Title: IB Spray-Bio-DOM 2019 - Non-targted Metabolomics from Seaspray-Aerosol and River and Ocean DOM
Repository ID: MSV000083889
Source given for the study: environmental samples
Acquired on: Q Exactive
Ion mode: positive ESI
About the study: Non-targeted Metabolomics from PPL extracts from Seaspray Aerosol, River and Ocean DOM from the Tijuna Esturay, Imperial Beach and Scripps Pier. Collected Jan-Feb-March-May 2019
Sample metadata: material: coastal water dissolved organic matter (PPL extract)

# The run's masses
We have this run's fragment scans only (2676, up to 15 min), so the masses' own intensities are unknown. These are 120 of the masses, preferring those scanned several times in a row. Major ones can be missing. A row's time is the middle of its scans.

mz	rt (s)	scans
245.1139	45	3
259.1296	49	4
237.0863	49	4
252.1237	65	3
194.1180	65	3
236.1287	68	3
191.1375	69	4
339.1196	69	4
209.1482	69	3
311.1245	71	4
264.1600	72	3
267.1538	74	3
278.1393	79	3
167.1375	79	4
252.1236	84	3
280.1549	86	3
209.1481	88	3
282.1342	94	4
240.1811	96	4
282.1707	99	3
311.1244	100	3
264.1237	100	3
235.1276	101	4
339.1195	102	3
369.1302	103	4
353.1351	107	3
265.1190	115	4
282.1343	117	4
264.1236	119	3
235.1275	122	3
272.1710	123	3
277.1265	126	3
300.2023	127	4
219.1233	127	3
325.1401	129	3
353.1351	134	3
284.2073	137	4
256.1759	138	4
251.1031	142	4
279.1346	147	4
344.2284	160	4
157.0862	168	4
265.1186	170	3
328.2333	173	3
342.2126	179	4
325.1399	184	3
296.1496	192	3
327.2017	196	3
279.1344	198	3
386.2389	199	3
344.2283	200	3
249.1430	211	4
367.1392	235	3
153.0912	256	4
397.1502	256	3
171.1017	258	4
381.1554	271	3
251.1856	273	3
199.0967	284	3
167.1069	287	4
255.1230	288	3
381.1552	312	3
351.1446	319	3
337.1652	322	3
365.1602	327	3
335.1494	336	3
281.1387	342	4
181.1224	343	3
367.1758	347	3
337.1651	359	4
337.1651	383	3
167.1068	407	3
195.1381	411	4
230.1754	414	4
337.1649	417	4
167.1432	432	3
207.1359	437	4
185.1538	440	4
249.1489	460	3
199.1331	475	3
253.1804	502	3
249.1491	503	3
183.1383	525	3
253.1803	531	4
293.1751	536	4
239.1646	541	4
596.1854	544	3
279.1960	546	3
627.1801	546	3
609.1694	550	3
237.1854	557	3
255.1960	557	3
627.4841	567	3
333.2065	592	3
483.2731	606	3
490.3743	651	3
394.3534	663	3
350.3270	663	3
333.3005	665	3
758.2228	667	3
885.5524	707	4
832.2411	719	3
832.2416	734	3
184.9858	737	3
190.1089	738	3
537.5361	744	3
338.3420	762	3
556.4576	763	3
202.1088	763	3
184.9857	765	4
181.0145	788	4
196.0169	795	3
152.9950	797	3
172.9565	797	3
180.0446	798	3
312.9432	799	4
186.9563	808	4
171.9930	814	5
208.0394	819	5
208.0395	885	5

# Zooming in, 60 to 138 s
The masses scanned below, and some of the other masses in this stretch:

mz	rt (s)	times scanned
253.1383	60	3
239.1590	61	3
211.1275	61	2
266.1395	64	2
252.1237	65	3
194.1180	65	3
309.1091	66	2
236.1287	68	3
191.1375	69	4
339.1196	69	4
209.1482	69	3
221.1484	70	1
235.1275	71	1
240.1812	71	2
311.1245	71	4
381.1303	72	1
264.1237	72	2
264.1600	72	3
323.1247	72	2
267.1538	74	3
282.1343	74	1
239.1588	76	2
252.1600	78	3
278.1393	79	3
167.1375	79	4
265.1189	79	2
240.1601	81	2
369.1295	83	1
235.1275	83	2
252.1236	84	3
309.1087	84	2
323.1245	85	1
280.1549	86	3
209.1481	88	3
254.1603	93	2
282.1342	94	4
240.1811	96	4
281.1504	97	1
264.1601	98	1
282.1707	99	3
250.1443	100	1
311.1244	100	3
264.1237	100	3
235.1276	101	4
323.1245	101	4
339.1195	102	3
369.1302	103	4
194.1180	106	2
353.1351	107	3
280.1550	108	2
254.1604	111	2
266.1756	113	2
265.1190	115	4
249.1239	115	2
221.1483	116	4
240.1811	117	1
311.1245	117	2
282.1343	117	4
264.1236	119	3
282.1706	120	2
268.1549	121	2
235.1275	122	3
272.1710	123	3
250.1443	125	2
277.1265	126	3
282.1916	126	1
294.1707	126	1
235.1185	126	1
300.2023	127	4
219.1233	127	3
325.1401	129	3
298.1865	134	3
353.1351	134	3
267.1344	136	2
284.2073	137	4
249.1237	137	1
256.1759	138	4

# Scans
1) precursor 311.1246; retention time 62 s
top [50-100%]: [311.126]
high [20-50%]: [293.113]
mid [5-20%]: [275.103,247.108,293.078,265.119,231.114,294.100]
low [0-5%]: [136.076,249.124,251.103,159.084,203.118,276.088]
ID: C14H19N2O6+; most likely C14H18N2O6 as [M+H]+. No structure assigned. (p = 0.84).
Peak formulas, by exact mass: 311.126 = C14H19N2O6+ precursor | 293.113 = C14H17N2O5+ (H2O lost) | 276.088 = C14H14NO5+ (H2O + NH3 lost) | 275.103 = C14H15N2O4+ (2 H2O lost) | 265.119 = C13H17N2O4+ (CH2O2 lost) | 251.103 = C12H15N2O4+ (C2H4O2 lost) | 249.124 = C13H17N2O3+ (CH2O3 lost) | 247.108 = C13H15N2O3+ (CH2O2 + H2O lost) | 231.114 = C13H15N2O2+ (CH4O4 lost) | 203.118 = C12H15N2O+ | 136.076 = C8H10NO+

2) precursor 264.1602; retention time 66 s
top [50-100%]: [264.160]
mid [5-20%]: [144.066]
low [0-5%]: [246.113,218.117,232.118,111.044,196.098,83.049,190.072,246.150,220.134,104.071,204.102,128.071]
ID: Ion formula C15H22NO3+; adduct and structure open. (p = 0.95).
Peak formulas, by exact mass: 264.160 = C15H22NO3+ precursor | 246.150 = C15H20NO2+ (H2O lost) | 220.134 = C13H18NO2+ (C2H4O lost) | 218.117 = C13H16NO2+ (C2H6O lost) | 204.102 = C12H14NO2+ (C3H8O lost) | 196.098 = C10H14NO3+ (C5H8 lost) | 144.066 = C6H10NO3+ | 128.071 = C6H10NO2+ | 111.044 = C6H7O2+ | 104.071 = C4H10NO2+ | 83.049 = C5H7O+

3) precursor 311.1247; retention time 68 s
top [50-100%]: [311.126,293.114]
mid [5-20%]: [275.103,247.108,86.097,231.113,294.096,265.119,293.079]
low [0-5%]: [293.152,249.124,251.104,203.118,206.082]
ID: C14H19N2O6+; most likely C14H18N2O6 as [M+H]+. No structure assigned. (p = 0.85).
Peak formulas, by exact mass: 311.126 = C14H19N2O6+ precursor | 293.114 = C14H17N2O5+ (H2O lost) | 275.103 = C14H15N2O4+ (2 H2O lost) | 265.119 = C13H17N2O4+ (CH2O2 lost) | 251.104 = C12H15N2O4+ (C2H4O2 lost) | 249.124 = C13H17N2O3+ (CH2O3 lost) | 247.108 = C13H15N2O3+ (CH2O2 + H2O lost) | 231.113 = C13H15N2O2+ (CH4O4 lost) | 206.082 = C11H12NO3+ | 203.118 = C12H15N2O+ | 86.097 = C5H12N+

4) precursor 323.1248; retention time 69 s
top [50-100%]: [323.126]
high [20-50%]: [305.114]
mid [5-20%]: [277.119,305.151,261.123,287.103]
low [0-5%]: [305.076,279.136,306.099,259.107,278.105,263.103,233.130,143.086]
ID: Ion formula C15H19N2O6+; adduct and structure open. (p = 1.00).
Peak formulas, by exact mass: 323.126 = C15H19N2O6+ precursor | 306.099 = C15H16NO6+ (NH3 lost) | 305.114 = C15H17N2O5+ (H2O lost) | 287.103 = C15H15N2O4+ (2 H2O lost) | 277.119 = C14H17N2O4+ (CH2O2 lost) | 263.103 = C13H15N2O4+ (C2H4O2 lost) | 261.123 = C14H17N2O3+ (CH2O3 lost) | 143.086 = C11H11+

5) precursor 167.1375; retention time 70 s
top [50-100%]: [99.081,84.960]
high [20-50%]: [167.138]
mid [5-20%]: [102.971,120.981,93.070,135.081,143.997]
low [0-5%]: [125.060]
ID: No confident match or formula.

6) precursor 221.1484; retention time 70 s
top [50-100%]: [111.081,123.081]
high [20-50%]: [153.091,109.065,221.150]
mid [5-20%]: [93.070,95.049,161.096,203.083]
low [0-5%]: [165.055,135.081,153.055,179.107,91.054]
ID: Possibly a dimer of the ion at 111.081.

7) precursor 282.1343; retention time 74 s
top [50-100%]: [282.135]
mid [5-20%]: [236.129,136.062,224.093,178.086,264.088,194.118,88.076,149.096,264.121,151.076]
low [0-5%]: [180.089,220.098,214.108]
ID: C14H20NO5+; most likely C14H19NO5 as [M+H]+. No structure assigned. (p = 0.92).
Peak formulas, by exact mass: 282.135 = C14H20NO5+ precursor | 236.129 = C13H18NO3+ (CH2O2 lost) | 224.093 = C11H14NO4+ (C3H6O lost) | 220.098 = C12H14NO3+ (C2H6O2 lost) | 214.108 = C10H16NO4+ (C4H4O lost) | 194.118 = C11H16NO2+ (C3H4O3 lost) | 178.086 = C10H12NO2+ | 151.076 = C9H11O2+ | 149.096 = C10H13O+ | 88.076 = C4H10NO+

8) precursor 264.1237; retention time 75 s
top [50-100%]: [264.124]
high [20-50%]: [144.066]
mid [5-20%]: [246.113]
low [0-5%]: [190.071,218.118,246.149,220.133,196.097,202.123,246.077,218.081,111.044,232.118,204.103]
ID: Ion formula C14H18NO4+; adduct and structure open. (p = 1.00).
Peak formulas, by exact mass: 264.124 = C14H18NO4+ precursor | 246.113 = C14H16NO3+ (H2O lost) | 220.133 = C13H18NO2+ (CO2 lost) | 218.118 = C13H16NO2+ (CH2O2 lost) | 218.081 = C12H12NO3+ (C2H6O lost) | 204.103 = C12H14NO2+ (C2H4O2 lost) | 202.123 = C13H16NO+ (CH2O3 lost) | 196.097 = C10H14NO3+ (C4H4O lost) | 144.066 = C6H10NO3+ | 111.044 = C6H7O2+

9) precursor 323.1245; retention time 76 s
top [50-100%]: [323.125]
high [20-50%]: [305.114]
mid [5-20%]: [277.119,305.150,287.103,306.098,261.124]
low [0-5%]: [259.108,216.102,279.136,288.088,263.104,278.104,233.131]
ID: Ion formula C15H19N2O6+; adduct and structure open. (p = 0.99).
Peak formulas, by exact mass: 323.125 = C15H19N2O6+ precursor | 306.098 = C15H16NO6+ (NH3 lost) | 305.114 = C15H17N2O5+ (H2O lost) | 288.088 = C15H14NO5+ (H2O + NH3 lost) | 287.103 = C15H15N2O4+ (2 H2O lost) | 278.104 = C14H16NO5+ (CH3NO lost) | 277.119 = C14H17N2O4+ (CH2O2 lost) | 263.104 = C13H15N2O4+ (C2H4O2 lost) | 261.124 = C14H17N2O3+ (CH2O3 lost) | 259.108 = C14H15N2O3+ (CH2O2 + H2O lost) | 216.102 = C13H14NO2+

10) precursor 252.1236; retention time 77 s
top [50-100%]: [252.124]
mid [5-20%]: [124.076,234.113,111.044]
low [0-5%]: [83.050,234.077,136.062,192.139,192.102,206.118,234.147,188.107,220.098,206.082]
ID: Ion formula C13H18NO4+; adduct and structure open. (p = 1.00).
Peak formulas, by exact mass: 252.124 = C13H18NO4+ precursor | 234.113 = C13H16NO3+ (H2O lost) | 220.098 = C12H14NO3+ (CH4O lost) | 206.118 = C12H16NO2+ (CH2O2 lost) | 206.082 = C11H12NO3+ (C2H6O lost) | 192.102 = C11H14NO2+ (C2H4O2 lost) | 188.107 = C12H14NO+ (CH2O2 + H2O lost) | 124.076 = C7H10NO+ | 111.044 = C6H7O2+ | 83.050 = C5H7O+

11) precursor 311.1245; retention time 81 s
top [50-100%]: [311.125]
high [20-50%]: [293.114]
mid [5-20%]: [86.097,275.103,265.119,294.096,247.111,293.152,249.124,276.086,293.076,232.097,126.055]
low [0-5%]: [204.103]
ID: C14H19N2O6+; most likely C14H18N2O6 as [M+H]+. No structure assigned. (p = 0.85).
Peak formulas, by exact mass: 311.125 = C14H19N2O6+ precursor | 293.114 = C14H17N2O5+ (H2O lost) | 276.086 = C14H14NO5+ (H2O + NH3 lost) | 275.103 = C14H15N2O4+ (2 H2O lost) | 265.119 = C13H17N2O4+ (CH2O2 lost) | 249.124 = C13H17N2O3+ (CH2O3 lost) | 232.097 = C13H14NO3+ (CH5NO3 lost) | 204.103 = C12H14NO2+ | 126.055 = C6H8NO2+ | 86.097 = C5H12N+

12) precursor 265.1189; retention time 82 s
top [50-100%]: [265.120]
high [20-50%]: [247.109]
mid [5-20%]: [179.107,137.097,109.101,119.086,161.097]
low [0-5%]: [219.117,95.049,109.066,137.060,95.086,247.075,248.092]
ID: Ion formula probably C13H17N2O4+. (p = 0.88).
Peak formulas, by exact mass: 265.120 = C13H17N2O4+ precursor | 248.092 = C13H14NO4+ (NH3 lost) | 247.109 = C13H15N2O3+ (H2O lost) | 179.107 = C11H15O2+ (C2H2N2O2 lost) | 161.097 = C11H13O+ | 137.097 = C9H13O+ | 137.060 = C8H9O2+ | 119.086 = C9H11+ | 109.101 = C8H13+ | 109.066 = C7H9O+ | 95.086 = C7H11+ | 95.049 = C6H7O+

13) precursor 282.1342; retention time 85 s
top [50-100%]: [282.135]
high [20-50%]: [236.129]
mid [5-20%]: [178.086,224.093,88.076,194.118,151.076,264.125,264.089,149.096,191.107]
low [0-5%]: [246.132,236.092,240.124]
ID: C14H20NO5+; most likely C14H19NO5 as [M+H]+. No structure assigned. (p = 0.96).
Peak formulas, by exact mass: 282.135 = C14H20NO5+ precursor | 240.124 = C12H18NO4+ (C2H2O lost) | 236.129 = C13H18NO3+ (CH2O2 lost) | 236.092 = C12H14NO4+ (C2H6O lost) | 224.093 = C11H14NO4+ (C3H6O lost) | 194.118 = C11H16NO2+ (C3H4O3 lost) | 191.107 = C12H15O2+ (C2H5NO3 lost) | 178.086 = C10H12NO2+ | 151.076 = C9H11O2+ | 149.096 = C10H13O+ | 88.076 = C4H10NO+

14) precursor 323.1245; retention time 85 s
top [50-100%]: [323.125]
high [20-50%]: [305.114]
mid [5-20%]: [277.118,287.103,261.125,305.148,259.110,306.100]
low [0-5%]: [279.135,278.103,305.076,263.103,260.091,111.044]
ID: Ion formula C15H19N2O6+; adduct and structure open. (p = 1.00).
Peak formulas, by exact mass: 323.125 = C15H19N2O6+ precursor | 305.114 = C15H17N2O5+ (H2O lost) | 287.103 = C15H15N2O4+ (2 H2O lost) | 279.135 = C14H19N2O4+ (CO2 lost) | 278.103 = C14H16NO5+ (CH3NO lost) | 277.118 = C14H17N2O4+ (CH2O2 lost) | 263.103 = C13H15N2O4+ (C2H4O2 lost) | 111.044 = C6H7O2+

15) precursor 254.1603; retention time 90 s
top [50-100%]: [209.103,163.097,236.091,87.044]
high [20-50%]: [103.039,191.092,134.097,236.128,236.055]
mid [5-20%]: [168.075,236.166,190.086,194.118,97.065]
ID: Ion formula C10H24NO6+; adduct and structure open. (p = 0.96).
Peak formulas, by exact mass: 209.103 = C8H17O6+ (C2H7N lost) | 191.092 = C8H15O5+ | 163.097 = C7H15O4+ (C3H9NO2 lost) | 103.039 = C4H7O3+ | 97.065 = C6H9O+ | 87.044 = C4H7O2+

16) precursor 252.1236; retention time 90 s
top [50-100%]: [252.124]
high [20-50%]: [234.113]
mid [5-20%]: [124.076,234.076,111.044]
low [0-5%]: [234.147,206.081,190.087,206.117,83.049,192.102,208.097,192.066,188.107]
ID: Ion formula C13H18NO4+; adduct and structure open. (p = 1.00).
Peak formulas, by exact mass: 252.124 = C13H18NO4+ precursor | 234.113 = C13H16NO3+ (H2O lost) | 208.097 = C11H14NO3+ (C2H4O lost) | 206.117 = C12H16NO2+ (CH2O2 lost) | 206.081 = C11H12NO3+ (C2H6O lost) | 192.102 = C11H14NO2+ (C2H4O2 lost) | 192.066 = C10H10NO3+ (C3H8O lost) | 190.087 = C11H12NO2+ (C2H6O2 lost) | 188.107 = C12H14NO+ (CH2O2 + H2O lost) | 124.076 = C7H10NO+ | 111.044 = C6H7O2+ | 83.049 = C5H7O+

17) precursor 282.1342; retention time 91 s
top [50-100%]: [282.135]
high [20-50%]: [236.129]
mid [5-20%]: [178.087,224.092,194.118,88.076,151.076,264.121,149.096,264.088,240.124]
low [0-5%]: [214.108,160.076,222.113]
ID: C14H20NO5+; most likely C14H19NO5 as [M+H]+. No structure assigned. (p = 0.92).
Possible structures for C14H19NO5 [M+H]+ (probability): CC(=O)C=CC=C(C)C1CNC(C(=O)O)C1CC(=O)O (in silico) 22% | not listed 78%
Peak formulas, by exact mass: 282.135 = C14H20NO5+ precursor | 240.124 = C12H18NO4+ (C2H2O lost) | 236.129 = C13H18NO3+ (CH2O2 lost) | 224.092 = C11H14NO4+ (C3H6O lost) | 222.113 = C12H16NO3+ (C2H4O2 lost) | 214.108 = C10H16NO4+ (C4H4O lost) | 194.118 = C11H16NO2+ (C3H4O3 lost) | 178.087 = C10H12NO2+ | 160.076 = C10H10NO+ | 151.076 = C9H11O2+ | 149.096 = C10H13O+ | 88.076 = C4H10NO+

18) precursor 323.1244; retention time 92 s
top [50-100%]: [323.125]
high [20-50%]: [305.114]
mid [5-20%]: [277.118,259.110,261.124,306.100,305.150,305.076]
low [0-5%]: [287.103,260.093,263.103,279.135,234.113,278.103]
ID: Ion formula C15H19N2O6+; adduct and structure open. (p = 0.99).
Peak formulas, by exact mass: 323.125 = C15H19N2O6+ precursor | 305.114 = C15H17N2O5+ (H2O lost) | 287.103 = C15H15N2O4+ (2 H2O lost) | 279.135 = C14H19N2O4+ (CO2 lost) | 278.103 = C14H16NO5+ (CH3NO lost) | 277.118 = C14H17N2O4+ (CH2O2 lost) | 263.103 = C13H15N2O4+ (C2H4O2 lost) | 261.124 = C14H17N2O3+ (CH2O3 lost) | 260.093 = C14H14NO4+ (CH5NO2 lost) | 234.113 = C13H16NO3+ (C2H3NO3 lost)

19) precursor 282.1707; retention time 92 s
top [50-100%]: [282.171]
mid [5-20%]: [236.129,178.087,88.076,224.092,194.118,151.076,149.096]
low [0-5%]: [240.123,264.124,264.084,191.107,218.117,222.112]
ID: Ion formula C15H24NO4+; adduct and structure open. (p = 1.00).
Peak formulas, by exact mass: 282.171 = C15H24NO4+ precursor | 240.123 = C12H18NO4+ (C3H6 lost) | 236.129 = C13H18NO3+ (C2H6O lost) | 224.092 = C11H14NO4+ (C4H10 lost) | 222.112 = C12H16NO3+ (C3H8O lost) | 194.118 = C11H16NO2+ (C4H8O2 lost) | 191.107 = C12H15O2+ (C3H9NO2 lost) | 178.087 = C10H12NO2+ | 151.076 = C9H11O2+ | 149.096 = C10H13O+ | 88.076 = C4H10NO+

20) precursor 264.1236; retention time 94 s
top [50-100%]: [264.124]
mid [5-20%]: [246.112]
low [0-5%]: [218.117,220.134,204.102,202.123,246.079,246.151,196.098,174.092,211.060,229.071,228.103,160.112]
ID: Ion formula C14H18NO4+; adduct and structure open. (p = 1.00).
Peak formulas, by exact mass: 264.124 = C14H18NO4+ precursor | 246.112 = C14H16NO3+ (H2O lost) | 228.103 = C14H14NO2+ (2 H2O lost) | 220.134 = C13H18NO2+ (CO2 lost) | 204.102 = C12H14NO2+ (C2H4O2 lost) | 202.123 = C13H16NO+ (CH2O3 lost) | 196.098 = C10H14NO3+ (C4H4O lost) | 174.092 = C11H12NO+ (C3H6O3 lost) | 160.112 = C11H14N+

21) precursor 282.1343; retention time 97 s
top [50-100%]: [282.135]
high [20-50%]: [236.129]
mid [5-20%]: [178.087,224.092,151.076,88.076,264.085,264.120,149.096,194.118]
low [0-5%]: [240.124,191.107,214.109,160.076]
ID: C14H20NO5+; most likely C14H19NO5 as [M+H]+. No structure assigned. (p = 0.92).
Possible structures for C14H19NO5 [M+H]+ (probability): CC(=O)C=CC=C(C)C1CNC(C(=O)O)C1CC(=O)O (in silico) 22% | not listed 78%
Peak formulas, by exact mass: 282.135 = C14H20NO5+ precursor | 240.124 = C12H18NO4+ (C2H2O lost) | 236.129 = C13H18NO3+ (CH2O2 lost) | 224.092 = C11H14NO4+ (C3H6O lost) | 194.118 = C11H16NO2+ (C3H4O3 lost) | 191.107 = C12H15O2+ (C2H5NO3 lost) | 178.087 = C10H12NO2+ | 160.076 = C10H10NO+ | 151.076 = C9H11O2+ | 149.096 = C10H13O+ | 88.076 = C4H10NO+

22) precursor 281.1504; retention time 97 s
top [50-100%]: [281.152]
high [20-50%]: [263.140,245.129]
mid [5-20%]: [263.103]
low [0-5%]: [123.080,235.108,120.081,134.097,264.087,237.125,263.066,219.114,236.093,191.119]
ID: Ion formula C14H21N2O4+; adduct and structure open. (p = 0.95).
Peak formulas, by exact mass: 281.152 = C14H21N2O4+ precursor | 263.140 = C14H19N2O3+ (H2O lost) | 245.129 = C14H17N2O2+ (2 H2O lost) | 237.125 = C12H17N2O3+ (C2H4O lost) | 236.093 = C12H14NO4+ (C2H7N lost) | 235.108 = C12H15N2O3+ (C2H6O lost) | 191.119 = C11H15N2O+ (C3H6O3 lost) | 134.097 = C9H12N+ | 120.081 = C8H10N+

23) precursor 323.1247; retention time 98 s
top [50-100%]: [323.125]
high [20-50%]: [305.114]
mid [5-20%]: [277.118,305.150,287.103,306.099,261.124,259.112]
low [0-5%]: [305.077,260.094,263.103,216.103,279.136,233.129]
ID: Ion formula C15H19N2O6+; adduct and structure open. (p = 0.99).
Peak formulas, by exact mass: 323.125 = C15H19N2O6+ precursor | 305.114 = C15H17N2O5+ (H2O lost) | 287.103 = C15H15N2O4+ (2 H2O lost) | 277.118 = C14H17N2O4+ (CH2O2 lost) | 263.103 = C13H15N2O4+ (C2H4O2 lost) | 261.124 = C14H17N2O3+ (CH2O3 lost) | 233.129 = C13H17N2O2+ (C2H2O4 lost) | 216.103 = C13H14NO2+

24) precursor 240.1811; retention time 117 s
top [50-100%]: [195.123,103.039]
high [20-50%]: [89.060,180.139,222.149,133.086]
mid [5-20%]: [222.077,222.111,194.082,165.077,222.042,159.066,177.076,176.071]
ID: C10H26NO5+; most likely C10H22O5 as [M+NH4]+. No structure assigned. (p = 0.79).
Peak formulas, by exact mass: 195.123 = C8H19O5+ (C2H7N lost) | 103.039 = C4H7O3+ | 89.060 = C4H9O2+

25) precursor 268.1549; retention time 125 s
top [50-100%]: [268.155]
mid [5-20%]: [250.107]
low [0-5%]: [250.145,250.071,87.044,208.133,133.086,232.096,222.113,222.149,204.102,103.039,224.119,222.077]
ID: Ion formula C14H22NO4+; adduct and structure open. (p = 0.94).
Peak formulas, by exact mass: 268.155 = C14H22NO4+ precursor | 250.145 = C14H20NO3+ (H2O lost) | 222.149 = C13H20NO2+ (CH2O2 lost) | 222.113 = C12H16NO3+ (C2H6O lost) | 208.133 = C12H18NO2+ (C2H4O2 lost) | 204.102 = C12H14NO2+ | 103.039 = C4H7O3+ | 87.044 = C4H7O2+

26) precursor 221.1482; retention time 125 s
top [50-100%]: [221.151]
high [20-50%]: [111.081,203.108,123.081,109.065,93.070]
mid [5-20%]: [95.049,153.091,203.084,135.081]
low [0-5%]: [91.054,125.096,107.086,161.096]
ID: Possibly a dimer of the ion at 111.081.

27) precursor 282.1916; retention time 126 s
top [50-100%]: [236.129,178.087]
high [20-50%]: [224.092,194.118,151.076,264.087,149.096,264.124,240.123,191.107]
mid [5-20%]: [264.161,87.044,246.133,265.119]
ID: Ion formula probably C12H28NO6+.

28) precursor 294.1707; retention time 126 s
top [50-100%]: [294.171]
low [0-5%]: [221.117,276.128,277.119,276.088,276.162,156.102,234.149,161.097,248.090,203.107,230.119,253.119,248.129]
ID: Ion formula probably C16H24NO4+. (p = 0.89).
Peak formulas, by exact mass: 294.171 = C16H24NO4+ precursor | 248.129 = C14H18NO3+ (C2H6O lost) | 234.149 = C14H20NO2+ (C2H4O2 lost) | 230.119 = C14H16NO2+ | 221.117 = C13H17O3+ (C3H7NO lost) | 203.107 = C13H15O2+ (C3H9NO2 lost) | 161.097 = C11H13O+ | 156.102 = C8H14NO2+

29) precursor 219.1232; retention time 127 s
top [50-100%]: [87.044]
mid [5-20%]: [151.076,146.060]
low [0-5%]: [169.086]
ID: Ion formula probably C10H19O5+. (p = 0.62).
Peak formulas, by exact mass: 151.076 = C9H11O2+ | 87.044 = C4H7O2+

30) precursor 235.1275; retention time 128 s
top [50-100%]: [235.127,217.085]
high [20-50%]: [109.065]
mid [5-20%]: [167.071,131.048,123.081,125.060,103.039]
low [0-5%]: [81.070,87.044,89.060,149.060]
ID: By mass alone: 103.039 C4H7O3+.

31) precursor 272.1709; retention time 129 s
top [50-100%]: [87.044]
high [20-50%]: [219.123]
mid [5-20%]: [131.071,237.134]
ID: C10H26NO7+; most likely C10H22O7 as [M+NH4]+. No structure assigned. (p = 0.83).
Peak formulas, by exact mass: 237.134 = C10H21O6+ (H2O + NH3 lost) | 219.123 = C10H19O5+ (2 H2O + NH3 lost) | 131.071 = C6H11O3+ | 87.044 = C4H7O2+

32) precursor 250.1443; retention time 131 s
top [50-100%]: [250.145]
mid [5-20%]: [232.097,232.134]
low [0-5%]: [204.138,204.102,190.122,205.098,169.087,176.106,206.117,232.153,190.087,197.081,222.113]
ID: Ion formula C14H20NO3+; adduct and structure open. (p = 0.99).
Peak formulas, by exact mass: 250.145 = C14H20NO3+ precursor | 232.134 = C14H18NO2+ (H2O lost) | 222.113 = C12H16NO3+ (C2H4 lost) | 206.117 = C12H16NO2+ (C2H4O lost) | 204.138 = C13H18NO+ (CH2O2 lost) | 204.102 = C12H14NO2+ (C2H6O lost) | 190.122 = C12H16NO+ (C2H4O2 lost) | 190.087 = C11H12NO2+ (C3H8O lost) | 169.087 = C9H13O3+ (C5H7N lost)

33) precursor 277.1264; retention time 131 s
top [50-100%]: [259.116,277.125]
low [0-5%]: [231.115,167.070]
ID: Comes out with scan 31, and together they fit one molecule, C10H22O7, as [M+NH4]+ there and [M+Na]+ here. From this scan alone: Losses from the precursor: H2O to 259.116. Ranked ion formulas (unconfirmed): C16H21O2S+ 0.64. The first would be C16H20O2S as [M+H]+.

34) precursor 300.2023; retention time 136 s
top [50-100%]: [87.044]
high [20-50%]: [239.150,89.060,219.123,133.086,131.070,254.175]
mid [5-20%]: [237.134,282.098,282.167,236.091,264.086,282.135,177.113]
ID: Tentatively Hexaethylene glycol, OCCOCCOCCOCCOCCOCCO (C12H26O7, [M+NH4]+). A better scan would help confirm this. (p = 0.64).
Possible structures for C12H26O7 [M+NH4]+ (probability): Hexaethylene glycol, OCCOCCOCCOCCOCCOCCO 64% | not listed 36%
Peak formulas, by exact mass: 239.150 = C10H23O6+ (C2H7NO lost) | 237.134 = C10H21O6+ | 219.123 = C10H19O5+ | 133.086 = C6H13O3+ | 131.070 = C6H11O3+ | 89.060 = C4H9O2+ | 87.044 = C4H7O2+

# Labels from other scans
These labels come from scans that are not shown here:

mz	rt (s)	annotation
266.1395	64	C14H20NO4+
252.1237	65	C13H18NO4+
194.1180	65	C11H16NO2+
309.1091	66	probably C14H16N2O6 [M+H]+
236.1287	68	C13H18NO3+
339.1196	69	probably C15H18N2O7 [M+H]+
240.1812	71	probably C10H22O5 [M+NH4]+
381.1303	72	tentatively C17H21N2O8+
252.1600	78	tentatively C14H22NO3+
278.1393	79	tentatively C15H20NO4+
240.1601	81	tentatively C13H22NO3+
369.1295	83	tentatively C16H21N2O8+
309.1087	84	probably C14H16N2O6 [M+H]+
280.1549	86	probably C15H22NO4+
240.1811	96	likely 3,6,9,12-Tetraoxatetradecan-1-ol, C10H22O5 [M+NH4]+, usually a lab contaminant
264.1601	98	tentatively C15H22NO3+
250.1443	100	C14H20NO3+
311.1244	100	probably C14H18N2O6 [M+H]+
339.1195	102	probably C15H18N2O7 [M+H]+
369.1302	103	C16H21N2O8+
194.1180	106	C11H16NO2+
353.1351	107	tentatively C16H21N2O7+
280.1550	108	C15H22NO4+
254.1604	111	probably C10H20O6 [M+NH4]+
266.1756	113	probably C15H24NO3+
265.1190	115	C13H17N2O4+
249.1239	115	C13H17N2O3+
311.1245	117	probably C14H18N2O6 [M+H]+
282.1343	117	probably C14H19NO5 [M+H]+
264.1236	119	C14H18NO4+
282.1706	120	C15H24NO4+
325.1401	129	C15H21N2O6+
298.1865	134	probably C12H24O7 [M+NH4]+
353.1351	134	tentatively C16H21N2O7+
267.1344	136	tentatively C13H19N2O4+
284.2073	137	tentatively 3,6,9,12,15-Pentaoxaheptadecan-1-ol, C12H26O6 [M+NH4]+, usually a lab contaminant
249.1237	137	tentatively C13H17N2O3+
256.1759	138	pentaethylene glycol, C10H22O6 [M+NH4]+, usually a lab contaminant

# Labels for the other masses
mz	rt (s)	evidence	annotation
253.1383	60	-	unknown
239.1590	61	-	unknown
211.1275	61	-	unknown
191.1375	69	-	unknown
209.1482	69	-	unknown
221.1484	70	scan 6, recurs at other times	unknown (perhaps background, or a peak's tail)
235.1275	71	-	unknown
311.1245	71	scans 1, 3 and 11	probably C14H18N2O6 [M+H]+
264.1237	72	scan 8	C14H18NO4+
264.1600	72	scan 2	C15H22NO3+
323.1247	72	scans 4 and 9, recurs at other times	C15H19N2O6+ (perhaps background, or a peak's tail)
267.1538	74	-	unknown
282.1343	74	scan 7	probably C14H19NO5 [M+H]+
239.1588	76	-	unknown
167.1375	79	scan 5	unknown
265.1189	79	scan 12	tentatively C13H17N2O4+
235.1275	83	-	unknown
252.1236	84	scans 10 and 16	C13H18NO4+
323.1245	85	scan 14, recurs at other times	C15H19N2O6+ (perhaps background, or a peak's tail)
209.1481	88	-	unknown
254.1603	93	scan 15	C10H24NO6+
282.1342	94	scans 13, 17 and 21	probably C14H19NO5 [M+H]+
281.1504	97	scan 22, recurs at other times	C14H21N2O4+ (perhaps background, or a peak's tail)
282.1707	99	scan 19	C15H24NO4+
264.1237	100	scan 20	C14H18NO4+
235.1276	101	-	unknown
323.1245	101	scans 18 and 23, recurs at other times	C15H19N2O6+ (perhaps background, or a peak's tail)
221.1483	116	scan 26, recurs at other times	unknown (perhaps background, or a peak's tail)
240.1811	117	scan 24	probably C10H22O5 [M+NH4]+
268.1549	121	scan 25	C14H22NO4+
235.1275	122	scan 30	unknown
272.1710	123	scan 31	probably C10H22O7 [M+NH4]+
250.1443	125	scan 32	C14H20NO3+
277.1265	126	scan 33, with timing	probably [M+Na]+ of the molecule that gives 272.1710 (C10H22O7)
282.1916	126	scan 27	tentatively C12H28NO6+
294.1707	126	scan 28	tentatively C16H24NO4+
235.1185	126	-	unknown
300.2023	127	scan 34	tentatively Hexaethylene glycol, C12H26O7 [M+NH4]+, usually a lab contaminant
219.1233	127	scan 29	tentatively C10H19O5+

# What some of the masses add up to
- At 123 s, 2 masses probably come from one molecule, C10H22O7: 272.1710 [M+NH4]+ and 277.1265 [M+Na]+.